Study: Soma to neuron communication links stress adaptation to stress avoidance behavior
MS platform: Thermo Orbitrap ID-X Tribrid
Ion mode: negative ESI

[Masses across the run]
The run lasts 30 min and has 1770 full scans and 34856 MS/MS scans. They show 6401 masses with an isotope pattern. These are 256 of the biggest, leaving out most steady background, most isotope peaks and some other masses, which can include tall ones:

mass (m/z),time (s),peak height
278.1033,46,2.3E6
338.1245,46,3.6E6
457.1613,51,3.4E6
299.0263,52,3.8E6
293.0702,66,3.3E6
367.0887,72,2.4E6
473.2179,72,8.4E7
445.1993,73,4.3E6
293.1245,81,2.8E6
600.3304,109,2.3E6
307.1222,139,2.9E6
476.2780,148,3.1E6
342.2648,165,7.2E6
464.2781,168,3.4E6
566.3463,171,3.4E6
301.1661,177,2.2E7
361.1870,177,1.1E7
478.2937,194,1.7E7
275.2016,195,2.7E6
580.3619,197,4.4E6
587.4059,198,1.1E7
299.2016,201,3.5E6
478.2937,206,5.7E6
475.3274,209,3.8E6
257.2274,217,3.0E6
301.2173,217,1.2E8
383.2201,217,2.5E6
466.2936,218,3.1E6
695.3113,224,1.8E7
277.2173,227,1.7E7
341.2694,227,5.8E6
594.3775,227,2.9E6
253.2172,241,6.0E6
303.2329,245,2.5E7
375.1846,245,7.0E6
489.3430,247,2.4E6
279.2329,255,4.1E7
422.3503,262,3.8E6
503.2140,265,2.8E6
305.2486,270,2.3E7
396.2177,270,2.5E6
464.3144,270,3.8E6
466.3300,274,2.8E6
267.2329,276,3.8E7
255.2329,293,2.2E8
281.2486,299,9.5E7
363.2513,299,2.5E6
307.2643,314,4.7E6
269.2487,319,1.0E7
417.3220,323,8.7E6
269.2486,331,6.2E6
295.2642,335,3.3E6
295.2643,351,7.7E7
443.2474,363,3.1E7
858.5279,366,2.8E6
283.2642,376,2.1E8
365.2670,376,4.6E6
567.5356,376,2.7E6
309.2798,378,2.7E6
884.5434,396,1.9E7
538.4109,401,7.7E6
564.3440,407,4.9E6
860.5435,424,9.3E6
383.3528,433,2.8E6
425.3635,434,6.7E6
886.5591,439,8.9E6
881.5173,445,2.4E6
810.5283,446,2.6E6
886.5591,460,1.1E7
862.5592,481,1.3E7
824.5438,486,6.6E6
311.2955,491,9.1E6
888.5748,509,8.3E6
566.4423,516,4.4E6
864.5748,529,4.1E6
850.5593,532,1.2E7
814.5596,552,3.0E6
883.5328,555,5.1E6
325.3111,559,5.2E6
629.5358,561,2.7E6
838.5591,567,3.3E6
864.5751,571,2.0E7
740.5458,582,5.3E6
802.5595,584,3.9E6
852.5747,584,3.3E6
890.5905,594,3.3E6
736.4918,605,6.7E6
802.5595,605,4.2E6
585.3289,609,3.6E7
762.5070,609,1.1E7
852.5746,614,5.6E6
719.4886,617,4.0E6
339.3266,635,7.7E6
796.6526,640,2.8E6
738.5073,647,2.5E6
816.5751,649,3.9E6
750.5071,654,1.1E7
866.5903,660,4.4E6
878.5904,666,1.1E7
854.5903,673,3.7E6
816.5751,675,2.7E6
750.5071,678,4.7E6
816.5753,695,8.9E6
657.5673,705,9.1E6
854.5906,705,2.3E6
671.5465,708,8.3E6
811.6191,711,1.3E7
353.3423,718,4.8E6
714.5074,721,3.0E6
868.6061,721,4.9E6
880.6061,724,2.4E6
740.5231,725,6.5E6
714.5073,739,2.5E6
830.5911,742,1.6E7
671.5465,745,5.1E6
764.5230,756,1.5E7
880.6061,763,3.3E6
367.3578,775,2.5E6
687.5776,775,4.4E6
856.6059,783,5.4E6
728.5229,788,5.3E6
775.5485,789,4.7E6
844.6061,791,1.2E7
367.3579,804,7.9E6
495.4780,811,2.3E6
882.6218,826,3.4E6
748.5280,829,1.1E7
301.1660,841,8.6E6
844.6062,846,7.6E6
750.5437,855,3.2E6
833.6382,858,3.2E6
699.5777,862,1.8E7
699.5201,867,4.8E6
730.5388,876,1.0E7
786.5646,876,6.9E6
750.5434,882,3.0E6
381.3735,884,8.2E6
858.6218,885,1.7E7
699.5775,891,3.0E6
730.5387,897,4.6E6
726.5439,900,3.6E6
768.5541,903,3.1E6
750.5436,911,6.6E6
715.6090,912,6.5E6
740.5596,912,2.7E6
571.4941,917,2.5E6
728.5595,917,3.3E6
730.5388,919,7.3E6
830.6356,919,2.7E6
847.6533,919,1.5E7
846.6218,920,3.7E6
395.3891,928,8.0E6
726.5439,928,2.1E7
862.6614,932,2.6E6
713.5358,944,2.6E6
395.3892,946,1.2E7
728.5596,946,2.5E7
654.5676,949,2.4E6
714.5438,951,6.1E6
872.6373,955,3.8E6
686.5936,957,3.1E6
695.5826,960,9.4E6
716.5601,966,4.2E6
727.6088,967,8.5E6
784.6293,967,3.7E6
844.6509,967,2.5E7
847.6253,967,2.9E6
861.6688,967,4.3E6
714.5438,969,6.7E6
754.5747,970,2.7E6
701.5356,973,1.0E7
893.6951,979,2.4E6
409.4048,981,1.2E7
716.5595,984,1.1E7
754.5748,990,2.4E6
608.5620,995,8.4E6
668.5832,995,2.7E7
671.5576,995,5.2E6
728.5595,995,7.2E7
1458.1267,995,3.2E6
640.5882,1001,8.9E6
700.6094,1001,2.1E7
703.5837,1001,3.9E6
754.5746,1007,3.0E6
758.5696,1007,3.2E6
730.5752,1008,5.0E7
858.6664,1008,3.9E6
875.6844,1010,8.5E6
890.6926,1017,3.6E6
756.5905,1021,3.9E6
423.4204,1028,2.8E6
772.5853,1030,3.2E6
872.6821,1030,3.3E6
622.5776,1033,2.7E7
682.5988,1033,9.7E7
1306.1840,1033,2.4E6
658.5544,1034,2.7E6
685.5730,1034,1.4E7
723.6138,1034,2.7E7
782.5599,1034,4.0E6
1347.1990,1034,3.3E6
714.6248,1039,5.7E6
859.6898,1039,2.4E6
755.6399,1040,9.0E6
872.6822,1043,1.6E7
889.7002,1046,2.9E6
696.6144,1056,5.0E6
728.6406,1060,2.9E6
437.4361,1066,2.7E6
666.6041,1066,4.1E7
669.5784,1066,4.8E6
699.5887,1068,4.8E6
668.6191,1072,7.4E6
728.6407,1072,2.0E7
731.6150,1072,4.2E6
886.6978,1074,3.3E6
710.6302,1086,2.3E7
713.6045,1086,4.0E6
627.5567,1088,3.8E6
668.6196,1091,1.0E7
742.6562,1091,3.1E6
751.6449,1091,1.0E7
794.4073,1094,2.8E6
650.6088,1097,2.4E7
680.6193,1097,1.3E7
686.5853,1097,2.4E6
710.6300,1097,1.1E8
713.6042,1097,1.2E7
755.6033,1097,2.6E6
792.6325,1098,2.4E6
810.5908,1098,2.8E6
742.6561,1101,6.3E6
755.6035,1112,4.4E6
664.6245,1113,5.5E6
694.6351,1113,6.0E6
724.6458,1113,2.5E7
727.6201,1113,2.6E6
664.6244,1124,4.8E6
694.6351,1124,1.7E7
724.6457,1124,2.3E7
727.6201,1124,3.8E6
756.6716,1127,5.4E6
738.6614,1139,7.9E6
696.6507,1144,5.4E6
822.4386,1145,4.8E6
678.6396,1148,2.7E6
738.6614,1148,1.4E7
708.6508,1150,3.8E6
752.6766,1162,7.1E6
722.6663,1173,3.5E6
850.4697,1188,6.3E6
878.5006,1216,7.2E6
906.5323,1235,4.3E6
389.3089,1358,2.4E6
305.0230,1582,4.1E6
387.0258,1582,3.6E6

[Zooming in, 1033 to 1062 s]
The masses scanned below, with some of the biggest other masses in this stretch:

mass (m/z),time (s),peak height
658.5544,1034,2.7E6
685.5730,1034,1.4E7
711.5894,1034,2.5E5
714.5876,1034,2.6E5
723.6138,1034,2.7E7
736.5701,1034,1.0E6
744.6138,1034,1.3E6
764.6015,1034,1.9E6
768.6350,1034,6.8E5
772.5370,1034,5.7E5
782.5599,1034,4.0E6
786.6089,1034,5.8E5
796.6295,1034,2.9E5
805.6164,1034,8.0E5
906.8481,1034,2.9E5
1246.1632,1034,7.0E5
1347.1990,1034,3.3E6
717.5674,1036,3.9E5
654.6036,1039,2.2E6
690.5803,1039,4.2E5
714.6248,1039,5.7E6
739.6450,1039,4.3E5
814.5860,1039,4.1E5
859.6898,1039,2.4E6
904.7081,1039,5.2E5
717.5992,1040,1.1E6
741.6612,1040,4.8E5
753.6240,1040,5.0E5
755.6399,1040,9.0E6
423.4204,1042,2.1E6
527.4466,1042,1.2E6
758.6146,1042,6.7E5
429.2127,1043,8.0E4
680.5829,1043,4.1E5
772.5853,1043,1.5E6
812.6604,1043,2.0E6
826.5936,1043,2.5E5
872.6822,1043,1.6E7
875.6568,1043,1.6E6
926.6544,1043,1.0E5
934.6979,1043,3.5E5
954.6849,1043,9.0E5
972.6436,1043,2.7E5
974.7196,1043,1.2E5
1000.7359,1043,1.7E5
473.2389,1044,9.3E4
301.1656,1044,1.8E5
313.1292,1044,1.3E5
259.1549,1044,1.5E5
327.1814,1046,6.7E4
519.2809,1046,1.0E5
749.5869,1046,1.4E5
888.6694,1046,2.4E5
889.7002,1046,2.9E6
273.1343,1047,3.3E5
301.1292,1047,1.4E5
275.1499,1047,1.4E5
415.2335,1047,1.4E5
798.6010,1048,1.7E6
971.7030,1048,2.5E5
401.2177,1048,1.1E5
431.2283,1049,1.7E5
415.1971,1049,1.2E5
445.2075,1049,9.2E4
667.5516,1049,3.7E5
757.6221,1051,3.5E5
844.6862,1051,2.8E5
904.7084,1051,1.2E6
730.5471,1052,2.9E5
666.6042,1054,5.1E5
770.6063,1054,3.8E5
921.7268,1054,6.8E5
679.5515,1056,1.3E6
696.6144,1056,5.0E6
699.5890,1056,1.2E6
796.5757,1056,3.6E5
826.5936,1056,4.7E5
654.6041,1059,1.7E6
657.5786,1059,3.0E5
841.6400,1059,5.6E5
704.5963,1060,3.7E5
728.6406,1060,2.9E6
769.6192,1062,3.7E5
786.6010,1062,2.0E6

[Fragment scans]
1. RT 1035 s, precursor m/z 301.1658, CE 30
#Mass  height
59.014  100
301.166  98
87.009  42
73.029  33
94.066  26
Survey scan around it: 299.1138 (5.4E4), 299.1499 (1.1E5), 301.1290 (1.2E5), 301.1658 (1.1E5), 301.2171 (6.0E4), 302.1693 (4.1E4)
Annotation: Composition C15H25O6-; not identified further.
Fragment ions:
59.014 C2H3O2-
73.029 C3H5O2-
87.009 C3H3O3-
301.166 C15H25O6- precursor

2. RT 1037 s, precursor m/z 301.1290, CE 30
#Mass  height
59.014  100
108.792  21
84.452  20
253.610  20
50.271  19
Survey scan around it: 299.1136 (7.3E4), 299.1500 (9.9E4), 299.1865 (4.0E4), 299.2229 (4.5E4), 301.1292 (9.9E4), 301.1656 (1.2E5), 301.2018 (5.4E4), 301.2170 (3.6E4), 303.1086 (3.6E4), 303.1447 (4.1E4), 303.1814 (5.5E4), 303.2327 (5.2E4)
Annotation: Composition C14H21O7-; not identified further. A better scan would help confirm this. The spectrum may be mixed.
Fragment ions:
59.014 C2H3O2-

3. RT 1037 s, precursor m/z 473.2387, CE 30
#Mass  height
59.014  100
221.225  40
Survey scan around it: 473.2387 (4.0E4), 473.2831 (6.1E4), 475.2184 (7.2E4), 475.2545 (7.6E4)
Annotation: Tentative composition C23H37O10-. A better scan would help confirm this. The spectrum may be mixed.
Fragment ions:
59.014 C2H3O2-

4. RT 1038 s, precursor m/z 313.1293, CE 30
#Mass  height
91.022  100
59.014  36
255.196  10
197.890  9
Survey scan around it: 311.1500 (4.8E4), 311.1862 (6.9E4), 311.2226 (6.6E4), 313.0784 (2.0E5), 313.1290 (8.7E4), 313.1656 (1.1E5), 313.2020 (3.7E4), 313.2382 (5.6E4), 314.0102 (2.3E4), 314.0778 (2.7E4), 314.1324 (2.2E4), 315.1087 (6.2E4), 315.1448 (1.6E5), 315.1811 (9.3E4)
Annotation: Tentative composition C15H21O7-. Another ion of the same compound would help confirm this. Much of the strong signal is not assigned to this ion. The spectrum may be mixed.

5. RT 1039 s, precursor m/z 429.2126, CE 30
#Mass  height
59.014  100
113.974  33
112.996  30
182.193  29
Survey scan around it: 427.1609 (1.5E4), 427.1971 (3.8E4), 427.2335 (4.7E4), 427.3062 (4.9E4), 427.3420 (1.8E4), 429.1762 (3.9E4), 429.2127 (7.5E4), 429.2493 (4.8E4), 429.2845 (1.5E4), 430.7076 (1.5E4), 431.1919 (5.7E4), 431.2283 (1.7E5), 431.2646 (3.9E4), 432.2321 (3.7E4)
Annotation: Tentative composition C21H33O9-. The spectrum may be mixed.
Fragment ions:
59.014 C2H3O2-

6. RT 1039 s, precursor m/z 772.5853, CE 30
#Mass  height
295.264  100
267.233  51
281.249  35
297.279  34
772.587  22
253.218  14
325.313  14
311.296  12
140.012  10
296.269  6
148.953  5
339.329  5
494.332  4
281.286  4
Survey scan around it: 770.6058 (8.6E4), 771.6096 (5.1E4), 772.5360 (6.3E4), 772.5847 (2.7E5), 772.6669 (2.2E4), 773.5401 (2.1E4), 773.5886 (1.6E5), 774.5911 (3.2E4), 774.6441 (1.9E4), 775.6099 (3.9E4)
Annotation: PE 38:1, C43H84NO8P, [M-H]-; phosphatidylethanolamine by its class-specific fragments.
Fragment ions:
140.012 C2H7NO4P-
267.233 C17H31O2-
281.249 C18H33O2-
295.264 C19H35O2-
297.279 C19H37O2-
311.296 C20H39O2-
772.587 C43H83NO8P- precursor

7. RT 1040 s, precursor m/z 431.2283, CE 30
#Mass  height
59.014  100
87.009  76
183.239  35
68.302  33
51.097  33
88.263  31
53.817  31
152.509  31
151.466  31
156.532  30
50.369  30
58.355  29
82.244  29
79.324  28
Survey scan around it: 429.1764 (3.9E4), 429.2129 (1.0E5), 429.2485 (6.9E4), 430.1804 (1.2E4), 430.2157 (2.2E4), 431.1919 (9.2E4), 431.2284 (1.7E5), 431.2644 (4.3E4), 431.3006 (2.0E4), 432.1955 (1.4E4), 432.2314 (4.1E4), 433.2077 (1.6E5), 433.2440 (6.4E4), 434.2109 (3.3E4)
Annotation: Tentative composition C21H35O9-. Much of the strong signal is not assigned to this ion.

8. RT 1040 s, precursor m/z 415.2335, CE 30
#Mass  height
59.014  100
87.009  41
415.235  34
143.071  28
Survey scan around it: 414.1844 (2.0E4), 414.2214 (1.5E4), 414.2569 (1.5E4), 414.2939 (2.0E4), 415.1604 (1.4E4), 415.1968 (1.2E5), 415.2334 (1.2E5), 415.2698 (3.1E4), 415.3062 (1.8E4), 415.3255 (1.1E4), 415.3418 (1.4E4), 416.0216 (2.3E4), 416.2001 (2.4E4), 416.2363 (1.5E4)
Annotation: Composition C21H35O8-; not identified further.
Fragment ions:
59.014 C2H3O2-
87.009 C3H3O3-
143.071 C7H11O3-
415.235 C21H35O8- precursor

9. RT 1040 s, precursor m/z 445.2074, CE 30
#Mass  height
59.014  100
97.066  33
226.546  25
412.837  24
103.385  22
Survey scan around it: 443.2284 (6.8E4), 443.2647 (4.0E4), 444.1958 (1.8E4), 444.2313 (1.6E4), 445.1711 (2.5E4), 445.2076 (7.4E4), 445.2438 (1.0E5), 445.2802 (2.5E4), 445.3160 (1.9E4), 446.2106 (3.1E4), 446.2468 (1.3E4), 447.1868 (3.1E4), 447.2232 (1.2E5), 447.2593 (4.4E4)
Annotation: Tentative composition C21H33O10-. The spectrum may be mixed.
Fragment ions:
59.014 C2H3O2-
97.066 C6H9O-

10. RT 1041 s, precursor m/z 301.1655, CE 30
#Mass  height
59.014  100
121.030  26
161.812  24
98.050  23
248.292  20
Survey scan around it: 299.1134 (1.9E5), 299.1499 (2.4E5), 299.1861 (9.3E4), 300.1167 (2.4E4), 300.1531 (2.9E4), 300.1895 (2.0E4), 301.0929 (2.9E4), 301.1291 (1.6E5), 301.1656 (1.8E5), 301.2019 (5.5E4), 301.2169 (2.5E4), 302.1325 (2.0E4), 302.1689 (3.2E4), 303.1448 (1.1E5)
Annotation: Composition C15H25O6-; not identified further.
Fragment ions:
59.014 C2H3O2-
121.030 C7H5O2-

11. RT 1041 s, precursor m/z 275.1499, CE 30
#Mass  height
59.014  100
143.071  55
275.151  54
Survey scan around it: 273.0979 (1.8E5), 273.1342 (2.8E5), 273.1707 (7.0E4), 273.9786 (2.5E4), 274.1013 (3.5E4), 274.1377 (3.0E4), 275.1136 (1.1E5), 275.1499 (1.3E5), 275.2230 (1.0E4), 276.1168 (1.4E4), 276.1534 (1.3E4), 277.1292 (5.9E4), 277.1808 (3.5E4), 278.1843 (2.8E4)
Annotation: Composition C13H23O6-; not identified further.
Fragment ions:
59.014 C2H3O2-
143.071 C7H11O3-
275.151 C13H23O6- precursor

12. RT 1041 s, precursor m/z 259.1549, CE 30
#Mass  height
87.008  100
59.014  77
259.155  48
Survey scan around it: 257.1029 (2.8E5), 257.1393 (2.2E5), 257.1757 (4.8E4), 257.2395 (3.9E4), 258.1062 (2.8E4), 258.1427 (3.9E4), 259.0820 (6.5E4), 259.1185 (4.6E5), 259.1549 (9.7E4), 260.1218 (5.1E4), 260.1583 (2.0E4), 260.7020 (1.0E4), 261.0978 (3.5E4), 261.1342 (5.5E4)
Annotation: Composition C13H23O5-; not identified further.
Fragment ions:
59.014 C2H3O2-
87.008 C3H3O3-
259.155 C13H23O5- precursor

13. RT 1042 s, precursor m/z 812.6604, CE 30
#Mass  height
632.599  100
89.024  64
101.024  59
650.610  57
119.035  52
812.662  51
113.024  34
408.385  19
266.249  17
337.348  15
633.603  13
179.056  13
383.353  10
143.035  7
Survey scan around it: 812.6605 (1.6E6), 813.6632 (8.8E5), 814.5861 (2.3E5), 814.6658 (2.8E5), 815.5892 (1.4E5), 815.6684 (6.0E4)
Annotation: Lipid HexCer 41:1;O3 (C47H91NO9, [M-H]-); chains and positions are not fixed.
Fragment ions:
89.024 C3H5O3-
101.024 C4H5O3-
113.024 C5H5O3-
119.035 C4H7O4-
143.035 C6H7O4-
179.056 C6H11O6-
266.249 C17H32NO-
337.348 C23H45O-
383.353 C24H47O3-
408.385 C26H50NO2-
632.599 C41H78NO3-
650.610 C41H80NO4-
812.662 C47H90NO9- precursor

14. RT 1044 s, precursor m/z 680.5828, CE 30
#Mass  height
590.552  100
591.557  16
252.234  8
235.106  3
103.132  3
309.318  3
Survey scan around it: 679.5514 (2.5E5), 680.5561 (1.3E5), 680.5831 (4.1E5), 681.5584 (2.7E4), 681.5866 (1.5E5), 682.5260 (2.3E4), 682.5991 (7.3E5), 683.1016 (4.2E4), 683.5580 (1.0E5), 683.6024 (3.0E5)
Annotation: Tentative composition C41H78NO6-. Another ion of the same compound would help confirm this.
Fragment ions:
252.234 C16H30NO-
590.552 C38H72NO3-

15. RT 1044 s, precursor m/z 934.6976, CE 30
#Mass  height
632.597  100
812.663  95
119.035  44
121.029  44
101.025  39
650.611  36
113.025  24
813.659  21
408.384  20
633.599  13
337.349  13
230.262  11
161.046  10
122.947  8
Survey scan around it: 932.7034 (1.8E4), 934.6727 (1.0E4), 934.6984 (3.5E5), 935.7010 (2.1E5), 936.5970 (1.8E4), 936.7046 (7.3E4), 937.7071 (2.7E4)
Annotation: Tentative composition C54H96NO11-.
Fragment ions:
101.025 C4H5O3-
113.025 C5H5O3-
119.035 C4H7O4-
121.029 C7H5O2-
161.046 C6H9O5-
337.349 C23H45O-
408.384 C26H50NO2-
812.663 C47H90NO9-
813.659 C51H89O7-

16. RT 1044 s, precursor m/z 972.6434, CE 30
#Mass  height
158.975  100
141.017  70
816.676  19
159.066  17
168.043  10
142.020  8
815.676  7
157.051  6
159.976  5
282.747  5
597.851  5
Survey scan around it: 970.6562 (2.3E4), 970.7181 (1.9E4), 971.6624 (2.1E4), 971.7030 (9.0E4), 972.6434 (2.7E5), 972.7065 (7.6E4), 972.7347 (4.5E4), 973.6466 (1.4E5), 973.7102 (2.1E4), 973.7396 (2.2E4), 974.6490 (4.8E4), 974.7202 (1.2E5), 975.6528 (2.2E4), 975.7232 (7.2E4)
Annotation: Formula: undetermined. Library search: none.

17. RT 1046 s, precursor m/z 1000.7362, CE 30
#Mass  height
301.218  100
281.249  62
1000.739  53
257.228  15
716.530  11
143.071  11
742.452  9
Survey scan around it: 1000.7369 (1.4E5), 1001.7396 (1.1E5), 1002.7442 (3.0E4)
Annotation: Ion C59H103NO9P-, likely [M-H]- of C59H104NO9P; structure open.
Fragment ions:
143.071 C7H11O3-
257.228 C19H29-
281.249 C18H33O2-
301.218 C20H29O2-
1000.739 C59H103NO9P- precursor
Ranked candidates for C59H104NO9P [M-H]-:
CCC=CCC=CCC=CCC=CCC=CCCCC(=O)OC(COC(=O)CCCCC=CCCCCCCCCCCC)COP(=O)(O)OCCNC(=O)CCCCCCCCCCCCCCC, p=0.23
CCC=CCC=CCC=CCC=CCC=CCCCC(=O)OCC(COP(=O)(O)OCCNC(=O)CCCCCCCCCCCCCCC)OC(=O)CCCCCCCC=CCCCCCCCC, p=0.03
not listed, p=0.74

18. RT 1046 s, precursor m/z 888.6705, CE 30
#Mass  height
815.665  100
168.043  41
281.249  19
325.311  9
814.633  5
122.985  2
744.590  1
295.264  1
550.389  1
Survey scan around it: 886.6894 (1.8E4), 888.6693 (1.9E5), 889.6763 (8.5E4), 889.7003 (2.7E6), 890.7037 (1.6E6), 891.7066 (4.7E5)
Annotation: Tentative composition C49H95NO10P-.

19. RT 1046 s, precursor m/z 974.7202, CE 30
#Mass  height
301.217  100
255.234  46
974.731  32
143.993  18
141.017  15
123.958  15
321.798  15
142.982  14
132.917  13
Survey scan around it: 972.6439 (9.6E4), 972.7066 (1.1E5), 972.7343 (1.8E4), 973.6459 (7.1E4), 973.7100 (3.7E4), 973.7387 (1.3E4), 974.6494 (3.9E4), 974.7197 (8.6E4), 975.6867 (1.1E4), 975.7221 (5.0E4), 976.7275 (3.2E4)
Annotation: Tentative composition C57H101NO9P-. A better scan would help confirm this.

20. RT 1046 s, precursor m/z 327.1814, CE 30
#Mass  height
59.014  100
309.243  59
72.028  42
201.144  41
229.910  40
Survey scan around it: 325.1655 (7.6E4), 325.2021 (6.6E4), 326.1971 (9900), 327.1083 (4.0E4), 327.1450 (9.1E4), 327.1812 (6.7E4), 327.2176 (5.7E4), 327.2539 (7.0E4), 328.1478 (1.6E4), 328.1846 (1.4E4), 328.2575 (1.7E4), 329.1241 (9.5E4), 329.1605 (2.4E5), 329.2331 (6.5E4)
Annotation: Tentative composition C17H27O6-. A better scan would help confirm this. The spectrum may be mixed.

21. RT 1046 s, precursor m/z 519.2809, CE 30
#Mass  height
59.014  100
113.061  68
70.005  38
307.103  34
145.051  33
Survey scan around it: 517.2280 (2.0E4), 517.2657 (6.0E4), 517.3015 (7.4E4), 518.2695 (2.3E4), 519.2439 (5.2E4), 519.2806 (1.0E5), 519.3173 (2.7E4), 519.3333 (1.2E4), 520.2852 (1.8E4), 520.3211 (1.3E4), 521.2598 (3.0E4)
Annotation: Tentative composition C25H43O11-. A better scan would help confirm this.
Fragment ions:
59.014 C2H3O2-
113.061 C6H9O2-
145.051 C6H9O4-
307.103 C12H19O9-

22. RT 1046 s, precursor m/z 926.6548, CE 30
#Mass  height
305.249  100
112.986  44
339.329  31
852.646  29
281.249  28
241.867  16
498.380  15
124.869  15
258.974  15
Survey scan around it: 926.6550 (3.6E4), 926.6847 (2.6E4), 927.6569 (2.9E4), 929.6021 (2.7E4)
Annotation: Elutes with scan 13, and the two masses fit one molecule, C47H91NO9, as [M-H]- there and [M+CF3COO]- here. A weak lead: HexCer 41:1;O3, C47H91NO9, [M+CF3COO]-. Another ion of the same compound would help confirm this.
Fragment ions:
112.986 C2F3O2-
281.249 C18H33O2-
498.380 C28H52NO6-

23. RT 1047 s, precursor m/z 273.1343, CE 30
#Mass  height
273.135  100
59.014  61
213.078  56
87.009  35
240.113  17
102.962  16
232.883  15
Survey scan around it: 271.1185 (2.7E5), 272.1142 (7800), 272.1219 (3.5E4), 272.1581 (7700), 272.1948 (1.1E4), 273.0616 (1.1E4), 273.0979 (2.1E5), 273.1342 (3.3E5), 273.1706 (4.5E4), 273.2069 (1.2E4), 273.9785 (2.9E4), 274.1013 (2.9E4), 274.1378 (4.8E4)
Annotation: Composition C13H21O6-; not identified further. A better scan would help confirm this.

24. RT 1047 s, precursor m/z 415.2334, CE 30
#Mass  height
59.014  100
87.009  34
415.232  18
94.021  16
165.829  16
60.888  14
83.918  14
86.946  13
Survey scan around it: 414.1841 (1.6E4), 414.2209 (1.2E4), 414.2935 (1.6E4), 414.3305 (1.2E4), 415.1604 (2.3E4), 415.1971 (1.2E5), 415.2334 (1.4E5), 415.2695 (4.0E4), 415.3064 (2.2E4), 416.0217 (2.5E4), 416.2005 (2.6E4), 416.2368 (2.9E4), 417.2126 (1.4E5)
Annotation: Tentative composition C21H35O8-. The spectrum may be mixed.
Fragment ions:
59.014 C2H3O2-
87.009 C3H3O3-
415.232 C21H35O8- precursor

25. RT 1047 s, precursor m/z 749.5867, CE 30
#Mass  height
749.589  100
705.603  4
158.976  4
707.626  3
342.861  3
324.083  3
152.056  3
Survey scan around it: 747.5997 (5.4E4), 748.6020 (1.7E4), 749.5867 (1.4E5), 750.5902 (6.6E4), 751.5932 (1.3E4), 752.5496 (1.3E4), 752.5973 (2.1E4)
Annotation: Tentative composition C52H77O3-. A better scan would help confirm this.

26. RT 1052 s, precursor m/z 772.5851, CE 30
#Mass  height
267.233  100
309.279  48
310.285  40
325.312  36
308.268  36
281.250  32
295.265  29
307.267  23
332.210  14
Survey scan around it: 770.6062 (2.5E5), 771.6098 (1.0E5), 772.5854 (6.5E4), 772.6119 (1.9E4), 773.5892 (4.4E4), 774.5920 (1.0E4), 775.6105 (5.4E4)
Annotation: Ion C43H83NO8P-, likely [M-H]- of C43H84NO8P; structure open. Likely class: Glycerophospholipids.
Fragment ions:
267.233 C17H31O2-
295.265 C19H35O2-
309.279 C20H37O2-
325.312 C21H41O2-

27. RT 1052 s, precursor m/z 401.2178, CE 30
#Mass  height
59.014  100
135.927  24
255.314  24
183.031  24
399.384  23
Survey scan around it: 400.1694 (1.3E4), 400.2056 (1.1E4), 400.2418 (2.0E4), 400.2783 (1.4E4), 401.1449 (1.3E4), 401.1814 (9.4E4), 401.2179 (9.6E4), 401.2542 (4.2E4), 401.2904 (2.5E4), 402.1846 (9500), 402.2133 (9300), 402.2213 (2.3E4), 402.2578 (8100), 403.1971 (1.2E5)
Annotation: Tentative composition C20H33O8-. The spectrum may be mixed.
Fragment ions:
59.014 C2H3O2-

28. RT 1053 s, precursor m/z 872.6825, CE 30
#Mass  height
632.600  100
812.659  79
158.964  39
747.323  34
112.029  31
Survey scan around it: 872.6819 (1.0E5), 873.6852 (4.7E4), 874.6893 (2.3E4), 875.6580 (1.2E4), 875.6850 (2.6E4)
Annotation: Likely the lipid HexCer 41:1;O3 (C47H91NO9, [M+CH3COO]-).

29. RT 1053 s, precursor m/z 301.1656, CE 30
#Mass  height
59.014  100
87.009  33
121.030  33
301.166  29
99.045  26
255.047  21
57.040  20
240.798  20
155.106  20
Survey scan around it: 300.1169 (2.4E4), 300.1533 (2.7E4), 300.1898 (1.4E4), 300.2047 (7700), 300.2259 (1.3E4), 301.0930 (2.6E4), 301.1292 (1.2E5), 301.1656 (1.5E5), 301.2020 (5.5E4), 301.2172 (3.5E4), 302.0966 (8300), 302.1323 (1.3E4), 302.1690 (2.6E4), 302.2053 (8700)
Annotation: Composition C15H25O6-; not identified further.
Fragment ions:
59.014 C2H3O2-
87.009 C3H3O3-
99.045 C5H7O2-
121.030 C7H5O2-
301.166 C15H25O6- precursor

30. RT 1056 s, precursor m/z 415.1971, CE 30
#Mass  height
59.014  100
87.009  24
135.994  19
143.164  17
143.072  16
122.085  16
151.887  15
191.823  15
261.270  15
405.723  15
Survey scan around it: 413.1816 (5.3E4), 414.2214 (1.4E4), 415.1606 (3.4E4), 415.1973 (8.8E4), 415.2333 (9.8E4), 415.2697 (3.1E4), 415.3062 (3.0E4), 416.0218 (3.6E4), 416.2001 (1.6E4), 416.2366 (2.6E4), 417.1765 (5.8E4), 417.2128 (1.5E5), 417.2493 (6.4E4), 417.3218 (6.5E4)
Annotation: Tentative composition C20H31O9-. A better scan would help confirm this. The spectrum may be mixed.
Fragment ions:
59.014 C2H3O2-
87.009 C3H3O3-
143.072 C7H11O3-

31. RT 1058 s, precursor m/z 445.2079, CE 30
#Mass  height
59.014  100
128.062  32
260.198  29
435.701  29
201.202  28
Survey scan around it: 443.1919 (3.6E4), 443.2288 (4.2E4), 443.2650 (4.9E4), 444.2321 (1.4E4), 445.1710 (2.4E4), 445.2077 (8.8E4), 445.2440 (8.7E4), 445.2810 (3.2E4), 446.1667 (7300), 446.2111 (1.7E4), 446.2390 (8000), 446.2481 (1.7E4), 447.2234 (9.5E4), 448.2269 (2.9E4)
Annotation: Tentative composition C21H33O10-. A better scan would help confirm this. The spectrum may be mixed.
Fragment ions:
59.014 C2H3O2-
128.062 C10H8-•

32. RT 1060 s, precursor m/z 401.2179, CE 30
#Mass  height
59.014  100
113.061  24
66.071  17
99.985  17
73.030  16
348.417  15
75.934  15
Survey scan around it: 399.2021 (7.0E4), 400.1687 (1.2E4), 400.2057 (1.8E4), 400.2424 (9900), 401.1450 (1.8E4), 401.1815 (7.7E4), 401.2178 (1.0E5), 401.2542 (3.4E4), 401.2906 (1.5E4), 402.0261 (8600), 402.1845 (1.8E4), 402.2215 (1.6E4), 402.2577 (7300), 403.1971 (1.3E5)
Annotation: Tentative composition C20H33O8-. The spectrum may be mixed.
Fragment ions:
59.014 C2H3O2-
73.030 C3H5O2-
113.061 C6H9O2-

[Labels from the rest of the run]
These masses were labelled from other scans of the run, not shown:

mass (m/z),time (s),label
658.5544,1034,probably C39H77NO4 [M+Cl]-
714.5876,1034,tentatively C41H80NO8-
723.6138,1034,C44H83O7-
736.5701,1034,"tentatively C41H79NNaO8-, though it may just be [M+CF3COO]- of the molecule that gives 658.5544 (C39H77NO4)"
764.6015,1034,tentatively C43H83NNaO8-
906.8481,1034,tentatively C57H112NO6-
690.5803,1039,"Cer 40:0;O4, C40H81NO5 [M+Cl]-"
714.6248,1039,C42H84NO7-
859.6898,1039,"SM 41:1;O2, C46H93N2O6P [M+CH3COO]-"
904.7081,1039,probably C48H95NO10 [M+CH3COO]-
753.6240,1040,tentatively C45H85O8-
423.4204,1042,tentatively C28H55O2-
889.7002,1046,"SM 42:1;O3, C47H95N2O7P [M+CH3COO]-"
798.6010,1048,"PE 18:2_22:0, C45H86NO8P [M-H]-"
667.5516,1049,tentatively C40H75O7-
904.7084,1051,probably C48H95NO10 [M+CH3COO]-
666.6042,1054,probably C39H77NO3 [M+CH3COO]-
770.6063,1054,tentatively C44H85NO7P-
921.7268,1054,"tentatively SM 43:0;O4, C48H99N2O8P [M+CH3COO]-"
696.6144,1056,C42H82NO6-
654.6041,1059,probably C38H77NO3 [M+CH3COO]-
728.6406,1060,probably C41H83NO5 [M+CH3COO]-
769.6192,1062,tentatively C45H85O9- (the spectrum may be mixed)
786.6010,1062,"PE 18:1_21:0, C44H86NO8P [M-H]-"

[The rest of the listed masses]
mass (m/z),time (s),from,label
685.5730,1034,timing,probably [M+NO3]- of the molecule that gives 658.5544 (C39H77NO4)
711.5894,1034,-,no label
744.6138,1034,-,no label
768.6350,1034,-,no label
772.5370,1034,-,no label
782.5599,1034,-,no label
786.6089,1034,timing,probably [M+NO3]- of the molecule that gives 723.6138 (C44H84O7)
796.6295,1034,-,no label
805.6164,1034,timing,probably [M-H+CH3COONa]- of the molecule that gives 723.6138 (C44H84O7)
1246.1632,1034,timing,probably [2M-H]- of the molecule that gives 658.5544 (C39H77NO4)
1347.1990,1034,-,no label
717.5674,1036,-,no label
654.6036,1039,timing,probably [M-H]- of the molecule that gives 690.5803 (Cer 40:0;O4)
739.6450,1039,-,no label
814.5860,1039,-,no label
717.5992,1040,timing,probably [M+NO3]- of the molecule that gives 690.5803 (Cer 40:0;O4)
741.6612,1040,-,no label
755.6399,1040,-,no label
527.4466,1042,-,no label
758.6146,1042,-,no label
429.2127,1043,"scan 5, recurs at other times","tentatively C21H33O9- (the spectrum may be mixed) (perhaps background, or a peak's tail)"
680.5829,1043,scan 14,tentatively C41H78NO6-
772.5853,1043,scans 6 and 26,"PE 38:1, C43H84NO8P [M-H]-"
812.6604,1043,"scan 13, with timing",probably [M-H]- of the molecule that gives 872.6822 (likely HexCer 41:1;O3)
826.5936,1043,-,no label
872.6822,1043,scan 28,"likely HexCer 41:1;O3, C47H91NO9 [M+CH3COO]-"
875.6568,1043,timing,probably [M+NO3]- of the molecule that gives 872.6822 (likely HexCer 41:1;O3)
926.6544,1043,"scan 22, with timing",probably [M+CF3COO]- of the molecule that gives 872.6822 (likely HexCer 41:1;O3)
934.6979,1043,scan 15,tentatively C54H96NO11-
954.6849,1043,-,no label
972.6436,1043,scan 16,no label
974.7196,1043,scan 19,tentatively C57H101NO9P-
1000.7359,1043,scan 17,probably C59H104NO9P [M-H]-
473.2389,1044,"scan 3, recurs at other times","tentatively C23H37O10- (the spectrum may be mixed) (perhaps background, or a peak's tail)"
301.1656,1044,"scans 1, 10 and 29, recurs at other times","C15H25O6- (perhaps background, or a peak's tail)"
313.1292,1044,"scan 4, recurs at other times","tentatively C15H21O7- (the spectrum may be mixed) (perhaps background, or a peak's tail)"
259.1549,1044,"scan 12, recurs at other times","C13H23O5- (perhaps background, or a peak's tail)"
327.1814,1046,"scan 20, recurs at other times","tentatively C17H27O6- (the spectrum may be mixed) (perhaps background, or a peak's tail)"
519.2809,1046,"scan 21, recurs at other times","tentatively C25H43O11- (perhaps background, or a peak's tail)"
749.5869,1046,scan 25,tentatively C52H77O3-
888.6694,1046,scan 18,tentatively C49H95NO10P-
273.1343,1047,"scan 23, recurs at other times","probably C13H21O6- (perhaps background, or a peak's tail)"
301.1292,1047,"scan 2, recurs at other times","probably C14H21O7- (the spectrum may be mixed) (perhaps background, or a peak's tail)"
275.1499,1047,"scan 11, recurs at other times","C13H23O6- (perhaps background, or a peak's tail)"
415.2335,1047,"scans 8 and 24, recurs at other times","C21H35O8- (perhaps background, or a peak's tail)"
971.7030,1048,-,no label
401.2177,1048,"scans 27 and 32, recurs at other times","tentatively C20H33O8- (the spectrum may be mixed) (perhaps background, or a peak's tail)"
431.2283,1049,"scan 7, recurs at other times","tentatively C21H35O9- (the spectrum may be mixed) (perhaps background, or a peak's tail)"
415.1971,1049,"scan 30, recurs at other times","tentatively C20H31O9- (the spectrum may be mixed) (perhaps background, or a peak's tail)"
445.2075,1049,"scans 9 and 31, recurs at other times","tentatively C21H33O10- (the spectrum may be mixed) (perhaps background, or a peak's tail)"
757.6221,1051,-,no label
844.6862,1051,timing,probably [M-H]- of the molecule that gives 904.7084 (C48H95NO10)
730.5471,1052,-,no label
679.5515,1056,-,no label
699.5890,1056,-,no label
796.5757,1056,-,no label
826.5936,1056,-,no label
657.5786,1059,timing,probably [M+NO3]- of the molecule that gives 654.6041 (C38H77NO3)
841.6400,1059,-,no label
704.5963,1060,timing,probably [M+Cl]- of the molecule that gives 728.6406 (C41H83NO5)

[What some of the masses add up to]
- At 1034 s, 3 masses probably come from one molecule, C39H77NO4: 658.5544 [M+Cl]-, 685.5730 [M+NO3]- and 1246.1632 [2M-H]-.
- At 1034 s, 3 masses probably come from one molecule, C44H84O7: 723.6138 [M-H]-, 786.6089 [M+NO3]- and 805.6164 [M-H+CH3COONa]-.
- At 1039 s, 3 masses probably come from one molecule, Cer 40:0;O4 (C40H81NO5): 690.5803 [M+Cl]-, 654.6036 [M-H]- and 717.5992 [M+NO3]-.
- At 1043 s, 4 masses probably come from one molecule, likely HexCer 41:1;O3 (C47H91NO9): 872.6822 [M+CH3COO]-, 812.6604 [M-H]-, 875.6568 [M+NO3]- and 926.6544 [M+CF3COO]-.
- At 1051 s, 2 masses probably come from one molecule, C48H95NO10: 904.7084 [M+CH3COO]- and 844.6862 [M-H]-.
- At 1059 s, 2 masses probably come from one molecule, C38H77NO3: 654.6041 [M+CH3COO]- and 657.5786 [M+NO3]-.
- At 1060 s, 2 masses probably come from one molecule, C41H83NO5: 728.6406 [M+CH3COO]- and 704.5963 [M+Cl]-.